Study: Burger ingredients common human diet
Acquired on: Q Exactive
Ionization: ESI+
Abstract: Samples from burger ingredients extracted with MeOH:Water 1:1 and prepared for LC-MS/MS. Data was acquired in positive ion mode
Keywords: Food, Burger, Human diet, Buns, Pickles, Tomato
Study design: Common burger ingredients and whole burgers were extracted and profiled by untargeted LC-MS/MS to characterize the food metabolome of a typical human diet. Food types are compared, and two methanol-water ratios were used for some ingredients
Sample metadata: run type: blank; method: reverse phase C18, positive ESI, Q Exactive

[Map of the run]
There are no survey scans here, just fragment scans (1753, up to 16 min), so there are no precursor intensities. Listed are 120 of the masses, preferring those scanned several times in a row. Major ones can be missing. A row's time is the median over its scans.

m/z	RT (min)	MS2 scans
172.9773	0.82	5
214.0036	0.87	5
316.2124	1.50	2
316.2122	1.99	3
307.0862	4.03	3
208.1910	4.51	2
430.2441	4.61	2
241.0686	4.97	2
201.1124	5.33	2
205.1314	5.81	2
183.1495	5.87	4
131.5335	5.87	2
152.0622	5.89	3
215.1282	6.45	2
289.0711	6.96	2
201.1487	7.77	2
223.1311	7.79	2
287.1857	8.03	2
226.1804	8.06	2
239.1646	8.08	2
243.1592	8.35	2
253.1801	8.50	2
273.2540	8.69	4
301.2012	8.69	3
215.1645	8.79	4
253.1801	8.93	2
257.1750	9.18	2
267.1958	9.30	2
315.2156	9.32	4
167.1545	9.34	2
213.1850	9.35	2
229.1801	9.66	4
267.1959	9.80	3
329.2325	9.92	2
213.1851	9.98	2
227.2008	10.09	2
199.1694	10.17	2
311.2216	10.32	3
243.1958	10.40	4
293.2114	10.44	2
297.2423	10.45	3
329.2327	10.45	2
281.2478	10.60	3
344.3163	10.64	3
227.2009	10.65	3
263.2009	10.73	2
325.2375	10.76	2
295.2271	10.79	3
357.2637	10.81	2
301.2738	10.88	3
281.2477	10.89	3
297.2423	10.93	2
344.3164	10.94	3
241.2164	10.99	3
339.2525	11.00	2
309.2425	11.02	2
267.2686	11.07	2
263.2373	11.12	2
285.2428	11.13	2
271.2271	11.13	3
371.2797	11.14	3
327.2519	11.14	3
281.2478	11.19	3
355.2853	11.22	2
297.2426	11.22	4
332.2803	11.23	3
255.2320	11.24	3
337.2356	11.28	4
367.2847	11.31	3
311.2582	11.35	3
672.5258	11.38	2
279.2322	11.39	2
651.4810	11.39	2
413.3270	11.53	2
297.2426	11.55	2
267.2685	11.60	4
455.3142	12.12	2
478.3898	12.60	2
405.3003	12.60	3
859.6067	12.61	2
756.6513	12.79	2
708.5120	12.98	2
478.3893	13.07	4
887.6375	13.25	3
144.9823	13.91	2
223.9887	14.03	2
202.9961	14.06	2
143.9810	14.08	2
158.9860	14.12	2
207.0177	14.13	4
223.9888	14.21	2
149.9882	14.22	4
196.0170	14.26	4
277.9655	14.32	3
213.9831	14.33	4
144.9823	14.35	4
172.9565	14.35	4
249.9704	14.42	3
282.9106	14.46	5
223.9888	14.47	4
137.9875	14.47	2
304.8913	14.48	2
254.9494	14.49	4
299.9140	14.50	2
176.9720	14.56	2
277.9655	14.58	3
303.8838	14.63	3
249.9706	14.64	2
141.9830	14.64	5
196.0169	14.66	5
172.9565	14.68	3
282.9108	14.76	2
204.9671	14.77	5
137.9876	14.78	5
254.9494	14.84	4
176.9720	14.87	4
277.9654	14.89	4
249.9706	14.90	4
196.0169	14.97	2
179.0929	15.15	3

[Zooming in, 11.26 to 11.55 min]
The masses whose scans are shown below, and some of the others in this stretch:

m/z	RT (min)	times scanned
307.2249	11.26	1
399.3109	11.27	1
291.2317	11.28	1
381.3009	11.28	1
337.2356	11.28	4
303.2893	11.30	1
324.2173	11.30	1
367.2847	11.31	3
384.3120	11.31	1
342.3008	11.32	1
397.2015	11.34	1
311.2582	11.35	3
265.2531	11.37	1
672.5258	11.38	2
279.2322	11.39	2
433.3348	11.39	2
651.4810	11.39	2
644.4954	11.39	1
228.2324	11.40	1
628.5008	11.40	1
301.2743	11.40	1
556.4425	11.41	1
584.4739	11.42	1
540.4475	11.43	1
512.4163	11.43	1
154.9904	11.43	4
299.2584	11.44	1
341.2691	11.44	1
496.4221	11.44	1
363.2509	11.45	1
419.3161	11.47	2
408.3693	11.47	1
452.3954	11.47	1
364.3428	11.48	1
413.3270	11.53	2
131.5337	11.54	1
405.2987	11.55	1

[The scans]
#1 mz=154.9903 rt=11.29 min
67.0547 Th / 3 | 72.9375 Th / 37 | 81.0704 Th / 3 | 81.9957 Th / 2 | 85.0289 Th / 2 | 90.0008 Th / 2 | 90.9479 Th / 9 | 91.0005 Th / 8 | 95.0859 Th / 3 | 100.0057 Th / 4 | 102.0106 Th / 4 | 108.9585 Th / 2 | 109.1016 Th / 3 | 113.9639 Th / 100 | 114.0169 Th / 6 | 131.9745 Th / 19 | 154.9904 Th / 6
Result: Likely inorganic or metal-containing ion. Estimated probability 0.80.

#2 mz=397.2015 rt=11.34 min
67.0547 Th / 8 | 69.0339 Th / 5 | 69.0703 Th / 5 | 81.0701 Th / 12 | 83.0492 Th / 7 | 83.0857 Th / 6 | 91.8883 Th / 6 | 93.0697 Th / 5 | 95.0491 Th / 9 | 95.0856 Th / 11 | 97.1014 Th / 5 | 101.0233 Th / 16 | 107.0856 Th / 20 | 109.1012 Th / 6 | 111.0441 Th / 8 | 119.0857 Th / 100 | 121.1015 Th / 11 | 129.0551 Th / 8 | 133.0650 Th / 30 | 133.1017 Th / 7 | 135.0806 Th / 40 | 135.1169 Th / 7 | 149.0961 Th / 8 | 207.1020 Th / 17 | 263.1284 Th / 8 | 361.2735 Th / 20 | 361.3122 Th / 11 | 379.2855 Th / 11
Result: Ion formula probably C24H29O5+. Estimated probability 0.74.
Peak assignments: m/z 67.0547 C5H7+ | m/z 69.0339 C4H5O+ | m/z 69.0703 C5H9+ | m/z 81.0701 C6H9+ | m/z 83.0492 C5H7O+ | m/z 83.0857 C6H11+ | m/z 93.0697 C7H9+ | m/z 95.0491 C6H7O+ | m/z 95.0856 C7H11+ | m/z 97.1014 C7H13+ | m/z 101.0233 C4H5O3+ | m/z 107.0856 C8H11+ | m/z 109.1012 C8H13+ | m/z 111.0441 C6H7O2+ | m/z 119.0857 C9H11+ | m/z 129.0551 C6H9O3+ | m/z 133.0650 C9H9O+ | m/z 133.1017 C10H13+ | m/z 135.0806 C9H11O+ | m/z 135.1169 C10H15+ | m/z 149.0961 C10H13O+ | m/z 207.1020 C12H15O3+ (loss of C12H14O2) | m/z 263.1284 C15H19O4+ (loss of C9H10O)

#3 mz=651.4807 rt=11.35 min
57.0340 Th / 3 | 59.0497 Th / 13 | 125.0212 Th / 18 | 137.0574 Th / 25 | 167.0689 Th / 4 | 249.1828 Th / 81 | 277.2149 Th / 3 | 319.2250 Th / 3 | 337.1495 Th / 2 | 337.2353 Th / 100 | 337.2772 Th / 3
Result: Ion formula probably C36H68NaO8+. This scan alone may not settle the call. Estimated probability 0.72.
Peak assignments: m/z 59.0497 C3H7O+ | m/z 125.0212 C4H6NaO3+ | m/z 137.0574 C6H10NaO2+ | m/z 167.0689 C7H12NaO3+ | m/z 249.1828 C14H26NaO2+ | m/z 337.2353 C18H34NaO4+

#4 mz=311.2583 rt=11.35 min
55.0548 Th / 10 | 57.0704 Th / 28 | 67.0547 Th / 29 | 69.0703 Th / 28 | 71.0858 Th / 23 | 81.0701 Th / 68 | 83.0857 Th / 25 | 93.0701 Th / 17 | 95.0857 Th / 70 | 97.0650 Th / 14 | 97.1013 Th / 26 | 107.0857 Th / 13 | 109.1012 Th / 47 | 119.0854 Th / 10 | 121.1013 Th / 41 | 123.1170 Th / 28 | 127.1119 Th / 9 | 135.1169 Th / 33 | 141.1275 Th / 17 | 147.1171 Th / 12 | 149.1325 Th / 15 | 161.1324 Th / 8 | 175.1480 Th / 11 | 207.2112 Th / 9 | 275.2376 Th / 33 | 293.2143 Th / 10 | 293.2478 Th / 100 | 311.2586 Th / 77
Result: Ion formula C19H35O3+; adduct and structure open. Estimated probability 1.00.
Peak assignments: m/z 55.0548 C4H7+ | m/z 57.0704 C4H9+ | m/z 67.0547 C5H7+ | m/z 69.0703 C5H9+ | m/z 71.0858 C5H11+ | m/z 81.0701 C6H9+ | m/z 83.0857 C6H11+ | m/z 93.0701 C7H9+ | m/z 95.0857 C7H11+ | m/z 97.0650 C6H9O+ | m/z 97.1013 C7H13+ | m/z 107.0857 C8H11+ | m/z 109.1012 C8H13+ | m/z 119.0854 C9H11+ | m/z 123.1170 C9H15+ (loss of C10H20O3) | m/z 127.1119 C8H15O+ (loss of C11H20O2) | m/z 135.1169 C10H15+ (loss of C9H20O3) | m/z 141.1275 C9H17O+ (loss of C10H18O2) | m/z 147.1171 C11H15+ | m/z 149.1325 C11H17+ (loss of C8H18O3) | m/z 161.1324 C12H17+ | m/z 207.2112 C15H27+ (loss of C4H8O3) | m/z 275.2376 C19H31O+ (loss of 2 H2O) | m/z 293.2478 C19H33O2+ (loss of H2O) | m/z 311.2586 C19H35O3+ (precursor)

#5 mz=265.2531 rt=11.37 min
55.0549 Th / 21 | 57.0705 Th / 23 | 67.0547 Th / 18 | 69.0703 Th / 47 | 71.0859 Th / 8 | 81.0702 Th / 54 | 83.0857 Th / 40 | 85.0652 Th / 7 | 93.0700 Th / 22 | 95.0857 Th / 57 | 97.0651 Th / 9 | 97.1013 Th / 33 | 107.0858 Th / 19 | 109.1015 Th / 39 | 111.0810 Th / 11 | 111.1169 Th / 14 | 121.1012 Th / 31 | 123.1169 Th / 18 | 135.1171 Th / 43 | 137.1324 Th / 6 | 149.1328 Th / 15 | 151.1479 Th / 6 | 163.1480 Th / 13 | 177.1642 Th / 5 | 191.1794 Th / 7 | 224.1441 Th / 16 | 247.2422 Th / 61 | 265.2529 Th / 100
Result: Ion formula C18H33O+; adduct and structure open. Estimated probability 1.00. Class: Fatty Acyls.
Peak assignments: m/z 55.0549 C4H7+ | m/z 57.0705 C4H9+ | m/z 67.0547 C5H7+ (loss of C13H26O) | m/z 69.0703 C5H9+ (loss of C13H24O) | m/z 71.0859 C5H11+ (loss of C13H22O) | m/z 81.0702 C6H9+ (loss of C12H24O) | m/z 83.0857 C6H11+ (loss of C12H22O) | m/z 85.0652 C5H9O+ (loss of C13H24) | m/z 93.0700 C7H9+ (loss of C11H24O) | m/z 95.0857 C7H11+ (loss of C11H22O) | m/z 97.0651 C6H9O+ (loss of C12H24) | m/z 97.1013 C7H13+ (loss of C11H20O) | m/z 107.0858 C8H11+ (loss of C10H22O) | m/z 109.1015 C8H13+ (loss of C10H20O) | m/z 111.0810 C7H11O+ (loss of C11H22) | m/z 111.1169 C8H15+ (loss of C10H18O) | m/z 123.1169 C9H15+ (loss of C9H18O) | m/z 135.1171 C10H15+ (loss of C8H18O) | m/z 137.1324 C10H17+ (loss of C8H16O) | m/z 149.1328 C11H17+ (loss of C7H16O) | m/z 151.1479 C11H19+ (loss of C7H14O) | m/z 163.1480 C12H19+ (loss of C6H14O) | m/z 177.1642 C13H21+ (loss of C5H12O) | m/z 191.1794 C14H23+ (loss of C4H10O) | m/z 247.2422 C18H31+ (loss of H2O) | m/z 265.2529 C18H33O+ (precursor)

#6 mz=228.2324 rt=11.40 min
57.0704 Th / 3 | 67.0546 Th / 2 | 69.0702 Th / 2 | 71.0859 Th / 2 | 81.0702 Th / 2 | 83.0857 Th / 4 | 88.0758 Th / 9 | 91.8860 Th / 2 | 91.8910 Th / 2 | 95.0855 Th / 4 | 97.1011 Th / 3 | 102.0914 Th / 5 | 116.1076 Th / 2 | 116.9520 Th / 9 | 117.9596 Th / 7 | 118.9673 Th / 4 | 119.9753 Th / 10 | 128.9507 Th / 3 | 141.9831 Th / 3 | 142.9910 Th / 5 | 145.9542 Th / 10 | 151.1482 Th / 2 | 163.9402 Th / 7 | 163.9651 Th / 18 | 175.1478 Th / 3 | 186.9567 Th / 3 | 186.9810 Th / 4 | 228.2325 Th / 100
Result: Ion formula C14H30NO+; adduct and structure open.

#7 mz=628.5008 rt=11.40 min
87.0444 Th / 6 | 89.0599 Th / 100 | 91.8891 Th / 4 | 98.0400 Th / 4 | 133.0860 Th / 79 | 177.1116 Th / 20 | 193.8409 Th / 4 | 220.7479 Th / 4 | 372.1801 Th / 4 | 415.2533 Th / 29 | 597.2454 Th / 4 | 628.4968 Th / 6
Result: [M+NH4]+ of C32H66O10; a weak lead is CCCCCCCCCCCCCCOCCOCCOCCOCCOCCOCCOCCOCCOCCO or something close to it. Estimated probability 0.66.
Peak assignments: m/z 87.0444 C4H7O2+ | m/z 89.0599 C4H9O2+ | m/z 133.0860 C6H13O3+ | m/z 177.1116 C8H17O4+ | m/z 415.2533 C18H39O10+ | m/z 628.4968 C32H70NO10+ (precursor)

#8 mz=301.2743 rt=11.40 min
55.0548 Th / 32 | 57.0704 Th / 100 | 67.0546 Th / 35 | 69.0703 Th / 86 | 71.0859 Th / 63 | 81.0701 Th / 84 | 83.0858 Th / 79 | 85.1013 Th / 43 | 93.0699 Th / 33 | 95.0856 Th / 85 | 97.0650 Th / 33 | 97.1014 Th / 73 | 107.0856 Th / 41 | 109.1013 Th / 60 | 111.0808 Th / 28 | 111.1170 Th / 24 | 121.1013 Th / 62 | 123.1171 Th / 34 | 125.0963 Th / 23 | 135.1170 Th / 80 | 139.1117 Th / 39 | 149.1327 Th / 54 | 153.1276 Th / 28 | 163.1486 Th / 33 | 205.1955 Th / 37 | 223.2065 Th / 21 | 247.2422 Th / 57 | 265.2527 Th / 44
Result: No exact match. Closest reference: 16-hydroxypalmitic acid, O=C(O)CCCCCCCCCCCCCCCO ([M+H]+ 273.2424), shifted by +28.0313 (+C2H4). 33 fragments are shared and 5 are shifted. Formula C18H36O3, [M+H]+. Most simply C2H4 more (chain two carbons longer, or two methyls), position undetermined.
Peak assignments: m/z 55.0548 C4H7+ | m/z 57.0704 C4H9+ | m/z 67.0546 C5H7+ | m/z 69.0703 C5H9+ | m/z 71.0859 C5H11+ | m/z 81.0701 C6H9+ | m/z 83.0858 C6H11+ | m/z 85.1013 C6H13+ | m/z 93.0699 C7H9+ | m/z 95.0856 C7H11+ | m/z 97.0650 C6H9O+ | m/z 97.1014 C7H13+ | m/z 107.0856 C8H11+ | m/z 109.1013 C8H13+ | m/z 111.0808 C7H11O+ | m/z 111.1170 C8H15+ (loss of C10H22O3) | m/z 123.1171 C9H15+ | m/z 125.0963 C8H13O+ | m/z 135.1170 C10H15+ | m/z 139.1117 C9H15O+ | m/z 149.1327 C11H17+ | m/z 153.1276 C10H17O+ | m/z 163.1486 C12H19+ | m/z 205.1955 C15H25+ | m/z 223.2065 C15H27O+ | m/z 247.2422 C18H31+ (loss of 3 H2O) | m/z 265.2527 C18H33O+ (loss of 2 H2O)

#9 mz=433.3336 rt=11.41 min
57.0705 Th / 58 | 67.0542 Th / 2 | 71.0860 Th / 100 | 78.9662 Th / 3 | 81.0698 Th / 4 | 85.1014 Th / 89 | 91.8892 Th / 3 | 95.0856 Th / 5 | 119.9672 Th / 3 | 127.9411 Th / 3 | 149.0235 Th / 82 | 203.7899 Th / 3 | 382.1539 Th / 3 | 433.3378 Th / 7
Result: Ion C27H45O4+, likely [M+H]+ of C27H44O4; structure open. Estimated probability 0.92. Class: Benzene and substituted derivatives.
Peak assignments: m/z 57.0705 C4H9+ | m/z 71.0860 C5H11+ | m/z 85.1014 C6H13+ | m/z 95.0856 C7H11+ | m/z 149.0235 C8H5O3+
Chance of each structure for C27H44O4 [M+H]+: CC(C)CCCCCCCOC(=O)c1ccccc1C(=O)OCCCCCCC(C)C 14% | 2-O-decyl 1-O-nonyl benzene-1,2-dicarboxylate, CCCCCCCCCCOC(=O)c1ccccc1C(=O)OCCCCCCCCC 9% | other 77%

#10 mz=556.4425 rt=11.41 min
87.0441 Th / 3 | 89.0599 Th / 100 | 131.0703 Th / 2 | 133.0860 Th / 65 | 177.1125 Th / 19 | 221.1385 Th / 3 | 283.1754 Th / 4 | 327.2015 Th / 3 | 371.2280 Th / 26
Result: [M+NH4]+ of C28H58O9; probably Octaethylene glycol monododecyl ether, CCCCCCCCCCCCOCCOCCOCCOCCOCCOCCOCCOCCO or a near isomer. Estimated probability 0.74. Class: Organooxygen compounds.
Peak assignments: m/z 89.0599 C4H9O2+ | m/z 133.0860 C6H13O3+ | m/z 177.1125 C8H17O4+ | m/z 371.2280 C16H35O9+ (loss of C12H27N)

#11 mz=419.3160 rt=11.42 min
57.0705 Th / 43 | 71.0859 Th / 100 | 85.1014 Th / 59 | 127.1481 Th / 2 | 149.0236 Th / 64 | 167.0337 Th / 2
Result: Level 4: C26H42O4 | [M+H]+.
Peak assignments: m/z 57.0705 C4H9+ | m/z 71.0859 C5H11+ | m/z 85.1014 C6H13+ | m/z 149.0236 C8H5O3+

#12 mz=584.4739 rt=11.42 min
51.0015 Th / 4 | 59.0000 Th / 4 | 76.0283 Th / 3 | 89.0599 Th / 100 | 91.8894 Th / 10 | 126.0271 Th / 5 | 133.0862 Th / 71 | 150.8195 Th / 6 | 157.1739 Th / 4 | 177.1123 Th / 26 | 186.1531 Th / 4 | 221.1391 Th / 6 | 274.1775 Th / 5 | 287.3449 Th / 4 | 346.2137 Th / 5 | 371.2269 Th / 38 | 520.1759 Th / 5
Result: [M+NH4]+ of C30H62O9; a weak lead is CCCCCCCCCCCCCCOCCOCCOCCOCCOCCOCCOCCOCCO or something close to it. Estimated probability 0.59. Class: Organooxygen compounds.
Peak assignments: m/z 89.0599 C4H9O2+ | m/z 133.0862 C6H13O3+ | m/z 177.1123 C8H17O4+ | m/z 221.1391 C10H21O5+

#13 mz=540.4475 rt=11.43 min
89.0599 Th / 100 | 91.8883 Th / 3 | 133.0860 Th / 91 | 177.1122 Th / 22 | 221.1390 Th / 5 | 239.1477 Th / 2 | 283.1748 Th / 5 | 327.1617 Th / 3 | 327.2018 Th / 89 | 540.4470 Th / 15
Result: [M+NH4]+ of C28H58O8; a weak lead is CCCCCCCCCCCCCCOCCOCCOCCOCCOCCOCCOCCO or something close to it. Estimated probability 0.61.
Peak assignments: m/z 283.1748 C12H27O7+ | m/z 327.2018 C14H31O8+ | m/z 540.4470 C28H62NO8+ (precursor)

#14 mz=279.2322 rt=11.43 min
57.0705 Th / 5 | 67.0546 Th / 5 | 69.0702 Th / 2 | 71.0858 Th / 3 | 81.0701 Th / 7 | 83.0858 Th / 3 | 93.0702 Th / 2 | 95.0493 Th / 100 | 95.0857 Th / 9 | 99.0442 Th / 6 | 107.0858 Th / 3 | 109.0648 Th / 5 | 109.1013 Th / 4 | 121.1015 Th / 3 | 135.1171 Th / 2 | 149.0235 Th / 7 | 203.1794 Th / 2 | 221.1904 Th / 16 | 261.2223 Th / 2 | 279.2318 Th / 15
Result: Ion formula C18H31O2+; adduct and structure open. Estimated probability 0.99.
Peak assignments: m/z 57.0705 C4H9+ | m/z 67.0546 C5H7+ | m/z 81.0701 C6H9+ (loss of C12H22O2) | m/z 95.0493 C6H7O+ (loss of C12H24O) | m/z 95.0857 C7H11+ (loss of C11H20O2) | m/z 99.0442 C5H7O2+ (loss of C13H24) | m/z 109.0648 C7H9O+ (loss of C11H22O) | m/z 109.1013 C8H13+ (loss of C10H18O2) | m/z 221.1904 C15H25O+ (loss of C3H6O) | m/z 279.2318 C18H31O2+ (precursor)

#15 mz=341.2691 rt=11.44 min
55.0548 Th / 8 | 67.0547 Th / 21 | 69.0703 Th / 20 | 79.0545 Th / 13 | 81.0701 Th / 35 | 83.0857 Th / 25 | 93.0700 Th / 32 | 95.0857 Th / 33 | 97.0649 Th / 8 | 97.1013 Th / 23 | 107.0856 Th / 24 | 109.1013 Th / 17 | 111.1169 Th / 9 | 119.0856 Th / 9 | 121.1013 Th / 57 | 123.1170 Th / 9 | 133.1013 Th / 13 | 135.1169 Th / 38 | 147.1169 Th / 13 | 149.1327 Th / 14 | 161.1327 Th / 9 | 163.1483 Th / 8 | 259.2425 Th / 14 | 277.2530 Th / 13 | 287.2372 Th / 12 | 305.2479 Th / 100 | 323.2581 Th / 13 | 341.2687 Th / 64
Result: Ion formula C20H37O4+; adduct and structure open. Estimated probability 1.00.
Peak assignments: m/z 55.0548 C4H7+ | m/z 67.0547 C5H7+ | m/z 69.0703 C5H9+ | m/z 79.0545 C6H7+ | m/z 81.0701 C6H9+ | m/z 83.0857 C6H11+ | m/z 93.0700 C7H9+ | m/z 95.0857 C7H11+ | m/z 97.0649 C6H9O+ | m/z 97.1013 C7H13+ | m/z 107.0856 C8H11+ | m/z 109.1013 C8H13+ | m/z 111.1169 C8H15+ | m/z 119.0856 C9H11+ | m/z 123.1170 C9H15+ | m/z 133.1013 C10H13+ | m/z 135.1169 C10H15+ | m/z 147.1169 C11H15+ | m/z 149.1327 C11H17+ (loss of C9H20O4) | m/z 161.1327 C12H17+ | m/z 163.1483 C12H19+ (loss of C8H18O4) | m/z 259.2425 C19H31+ | m/z 277.2530 C19H33O+ (loss of CH2O2 + H2O) | m/z 287.2372 C20H31O+ (loss of 3 H2O) | m/z 305.2479 C20H33O2+ (loss of 2 H2O) | m/z 323.2581 C20H35O3+ (loss of H2O) | m/z 341.2687 C20H37O4+ (precursor)

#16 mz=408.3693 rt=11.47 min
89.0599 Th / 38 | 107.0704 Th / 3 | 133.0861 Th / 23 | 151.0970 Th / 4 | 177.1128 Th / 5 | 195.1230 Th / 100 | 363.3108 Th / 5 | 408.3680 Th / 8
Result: Ion C22H50NO5+, likely [M+NH4]+ of C22H46O5; structure open. Estimated probability 0.84. Class: Organooxygen compounds.
Peak assignments: m/z 151.0970 C6H15O4+ | m/z 195.1230 C8H19O5+ | m/z 363.3108 C20H43O5+ (loss of C2H7N) | m/z 408.3680 C22H50NO5+ (precursor)
Chance of each structure for C22H46O5 [M+NH4]+: 2-[2-[2-(2-tetradecoxyethoxy)ethoxy]ethoxy]ethanol, CCCCCCCCCCCCCCOCCOCCOCCOCCO 30% | CCCCCCCCCCCCC(C)OCCOCCOCCOCCO (in silico) 3% | other 67%

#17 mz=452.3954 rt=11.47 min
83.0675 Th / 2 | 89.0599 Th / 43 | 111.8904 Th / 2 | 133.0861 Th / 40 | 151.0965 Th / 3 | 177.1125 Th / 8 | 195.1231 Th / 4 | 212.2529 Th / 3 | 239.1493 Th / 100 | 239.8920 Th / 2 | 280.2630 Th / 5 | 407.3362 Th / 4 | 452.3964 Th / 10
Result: [M+NH4]+ of C24H50O6; probably CCCCCCCCCCCCCCOCCOCCOCCOCCOCCO or a near isomer. Estimated probability 0.74. Class: Organooxygen compounds.
Peak assignments: m/z 239.1493 C10H23O6+ | m/z 452.3964 C24H54NO6+ (precursor)

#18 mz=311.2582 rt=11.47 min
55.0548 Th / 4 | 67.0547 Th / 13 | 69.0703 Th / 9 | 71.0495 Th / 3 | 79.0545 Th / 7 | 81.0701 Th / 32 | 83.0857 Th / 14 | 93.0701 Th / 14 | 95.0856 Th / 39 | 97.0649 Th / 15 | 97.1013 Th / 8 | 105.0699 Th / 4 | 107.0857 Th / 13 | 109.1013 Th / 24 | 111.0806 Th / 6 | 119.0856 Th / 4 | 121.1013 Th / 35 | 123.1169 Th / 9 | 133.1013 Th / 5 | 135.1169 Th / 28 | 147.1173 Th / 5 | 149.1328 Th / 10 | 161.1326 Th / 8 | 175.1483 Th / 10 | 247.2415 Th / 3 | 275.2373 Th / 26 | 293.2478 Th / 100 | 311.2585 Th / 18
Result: Ion formula C19H35O3+; adduct and structure open. Estimated probability 1.00.
Peak assignments: m/z 55.0548 C4H7+ | m/z 67.0547 C5H7+ | m/z 69.0703 C5H9+ | m/z 79.0545 C6H7+ | m/z 81.0701 C6H9+ | m/z 83.0857 C6H11+ | m/z 93.0701 C7H9+ | m/z 95.0856 C7H11+ | m/z 97.0649 C6H9O+ | m/z 97.1013 C7H13+ | m/z 107.0857 C8H11+ | m/z 109.1013 C8H13+ | m/z 111.0806 C7H11O+ | m/z 119.0856 C9H11+ | m/z 123.1169 C9H15+ (loss of C10H20O3) | m/z 133.1013 C10H13+ | m/z 135.1169 C10H15+ (loss of C9H20O3) | m/z 147.1173 C11H15+ | m/z 149.1328 C11H17+ (loss of C8H18O3) | m/z 161.1326 C12H17+ | m/z 275.2373 C19H31O+ (loss of 2 H2O) | m/z 293.2478 C19H33O2+ (loss of H2O) | m/z 311.2585 C19H35O3+ (precursor)

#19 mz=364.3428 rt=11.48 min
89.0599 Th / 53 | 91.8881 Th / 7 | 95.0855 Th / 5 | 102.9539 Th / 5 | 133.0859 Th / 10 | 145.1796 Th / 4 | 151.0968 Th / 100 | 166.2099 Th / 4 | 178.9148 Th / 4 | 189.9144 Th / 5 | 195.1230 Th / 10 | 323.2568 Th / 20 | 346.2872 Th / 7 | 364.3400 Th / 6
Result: Ion C20H46NO4+, likely [M+NH4]+ of C20H42O4; structure open. This scan alone may not settle the call. Estimated probability 0.86.
Peak assignments: m/z 95.0855 C7H11+ | m/z 151.0968 C6H15O4+ | m/z 364.3400 C20H46NO4+ (precursor)
Chance of each structure for C20H42O4 [M+NH4]+: 2-[2-(2-tetradecoxyethoxy)ethoxy]ethanol, CCCCCCCCCCCCCCOCCOCCOCCO 42% | other 58%

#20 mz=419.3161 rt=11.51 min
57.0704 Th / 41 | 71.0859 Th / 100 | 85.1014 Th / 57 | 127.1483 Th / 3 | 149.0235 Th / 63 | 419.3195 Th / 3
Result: Ion C26H43O4+; neutral C26H42O4, RDBE 6; structure open.
Peak assignments: m/z 57.0704 C4H9+ | m/z 71.0859 C5H11+ | m/z 85.1014 C6H13+ | m/z 149.0235 C8H5O3+ | m/z 419.3195 C26H43O4+ (precursor)

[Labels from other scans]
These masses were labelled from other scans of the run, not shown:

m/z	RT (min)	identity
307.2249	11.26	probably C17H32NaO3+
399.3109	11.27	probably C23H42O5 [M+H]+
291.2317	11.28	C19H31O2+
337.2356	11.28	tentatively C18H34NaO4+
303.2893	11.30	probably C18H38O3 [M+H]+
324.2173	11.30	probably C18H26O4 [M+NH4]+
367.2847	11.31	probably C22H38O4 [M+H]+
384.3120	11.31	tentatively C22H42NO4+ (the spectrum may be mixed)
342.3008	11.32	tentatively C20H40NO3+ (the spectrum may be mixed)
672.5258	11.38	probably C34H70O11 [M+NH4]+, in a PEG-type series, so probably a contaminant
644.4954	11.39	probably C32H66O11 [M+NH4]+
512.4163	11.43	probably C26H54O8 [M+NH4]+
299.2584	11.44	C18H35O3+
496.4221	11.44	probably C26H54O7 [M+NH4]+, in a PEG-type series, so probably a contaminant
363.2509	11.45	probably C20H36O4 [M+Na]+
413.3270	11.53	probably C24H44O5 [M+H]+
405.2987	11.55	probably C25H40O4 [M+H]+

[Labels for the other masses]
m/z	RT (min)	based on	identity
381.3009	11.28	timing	probably [M+H-H2O]+ of the molecule that gives 399.3109 (C23H42O5)
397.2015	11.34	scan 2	tentatively C24H29O5+
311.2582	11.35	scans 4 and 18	C19H35O3+
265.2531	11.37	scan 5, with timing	probably [M+H-2H2O]+ of the molecule that gives 301.2743 (C18H36O3)
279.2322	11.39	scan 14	C18H31O2+
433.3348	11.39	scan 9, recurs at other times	probably C27H44O4 [M+H]+ (perhaps background, or a peak's tail)
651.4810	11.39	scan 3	tentatively C36H68NaO8+
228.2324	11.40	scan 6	probably C14H30NO+
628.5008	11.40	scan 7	tentatively CCCCCCCCCCCCCCOCCOCCOCCOCCOCCOCCOCCOCCOCCO or an isomer, C32H66O10 [M+NH4]+, usually a lab contaminant
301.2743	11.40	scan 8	probably C18H36O3 [M+H]+
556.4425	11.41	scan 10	likely Octaethylene glycol monododecyl ether or an isomer, C28H58O9 [M+NH4]+, usually a lab contaminant
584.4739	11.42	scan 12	tentatively CCCCCCCCCCCCCCOCCOCCOCCOCCOCCOCCOCCOCCO or an isomer, C30H62O9 [M+NH4]+, usually a lab contaminant
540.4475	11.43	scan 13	tentatively CCCCCCCCCCCCCCOCCOCCOCCOCCOCCOCCOCCO or an isomer, C28H58O8 [M+NH4]+, usually a lab contaminant
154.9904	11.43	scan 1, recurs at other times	probably an inorganic or metal-containing ion (perhaps background, or a peak's tail)
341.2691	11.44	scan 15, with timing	probably [M+H]+ of the molecule that gives 363.2509 (C20H36O4)
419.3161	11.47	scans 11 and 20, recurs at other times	probably C26H42O4 [M+H]+ (perhaps background, or a peak's tail)
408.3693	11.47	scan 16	probably C22H46O5 [M+NH4]+, in a PEG-type series, so probably a contaminant
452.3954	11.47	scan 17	likely CCCCCCCCCCCCCCOCCOCCOCCOCCOCCO or an isomer, C24H50O6 [M+NH4]+, usually a lab contaminant
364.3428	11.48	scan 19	probably C20H42O4 [M+NH4]+, in a PEG-type series, so probably a contaminant
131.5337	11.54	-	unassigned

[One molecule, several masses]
- At 11.27 min, 2 masses probably come from one molecule, C23H42O5: 399.3109 [M+H]+ and 381.3009 [M+H-H2O]+.
- At 11.40 min, 2 masses probably come from one molecule, C18H36O3: 301.2743 [M+H]+ and 265.2531 [M+H-2H2O]+.
- At 11.45 min, 2 masses probably come from one molecule, C20H36O4: 363.2509 [M+Na]+ and 341.2691 [M+H]+.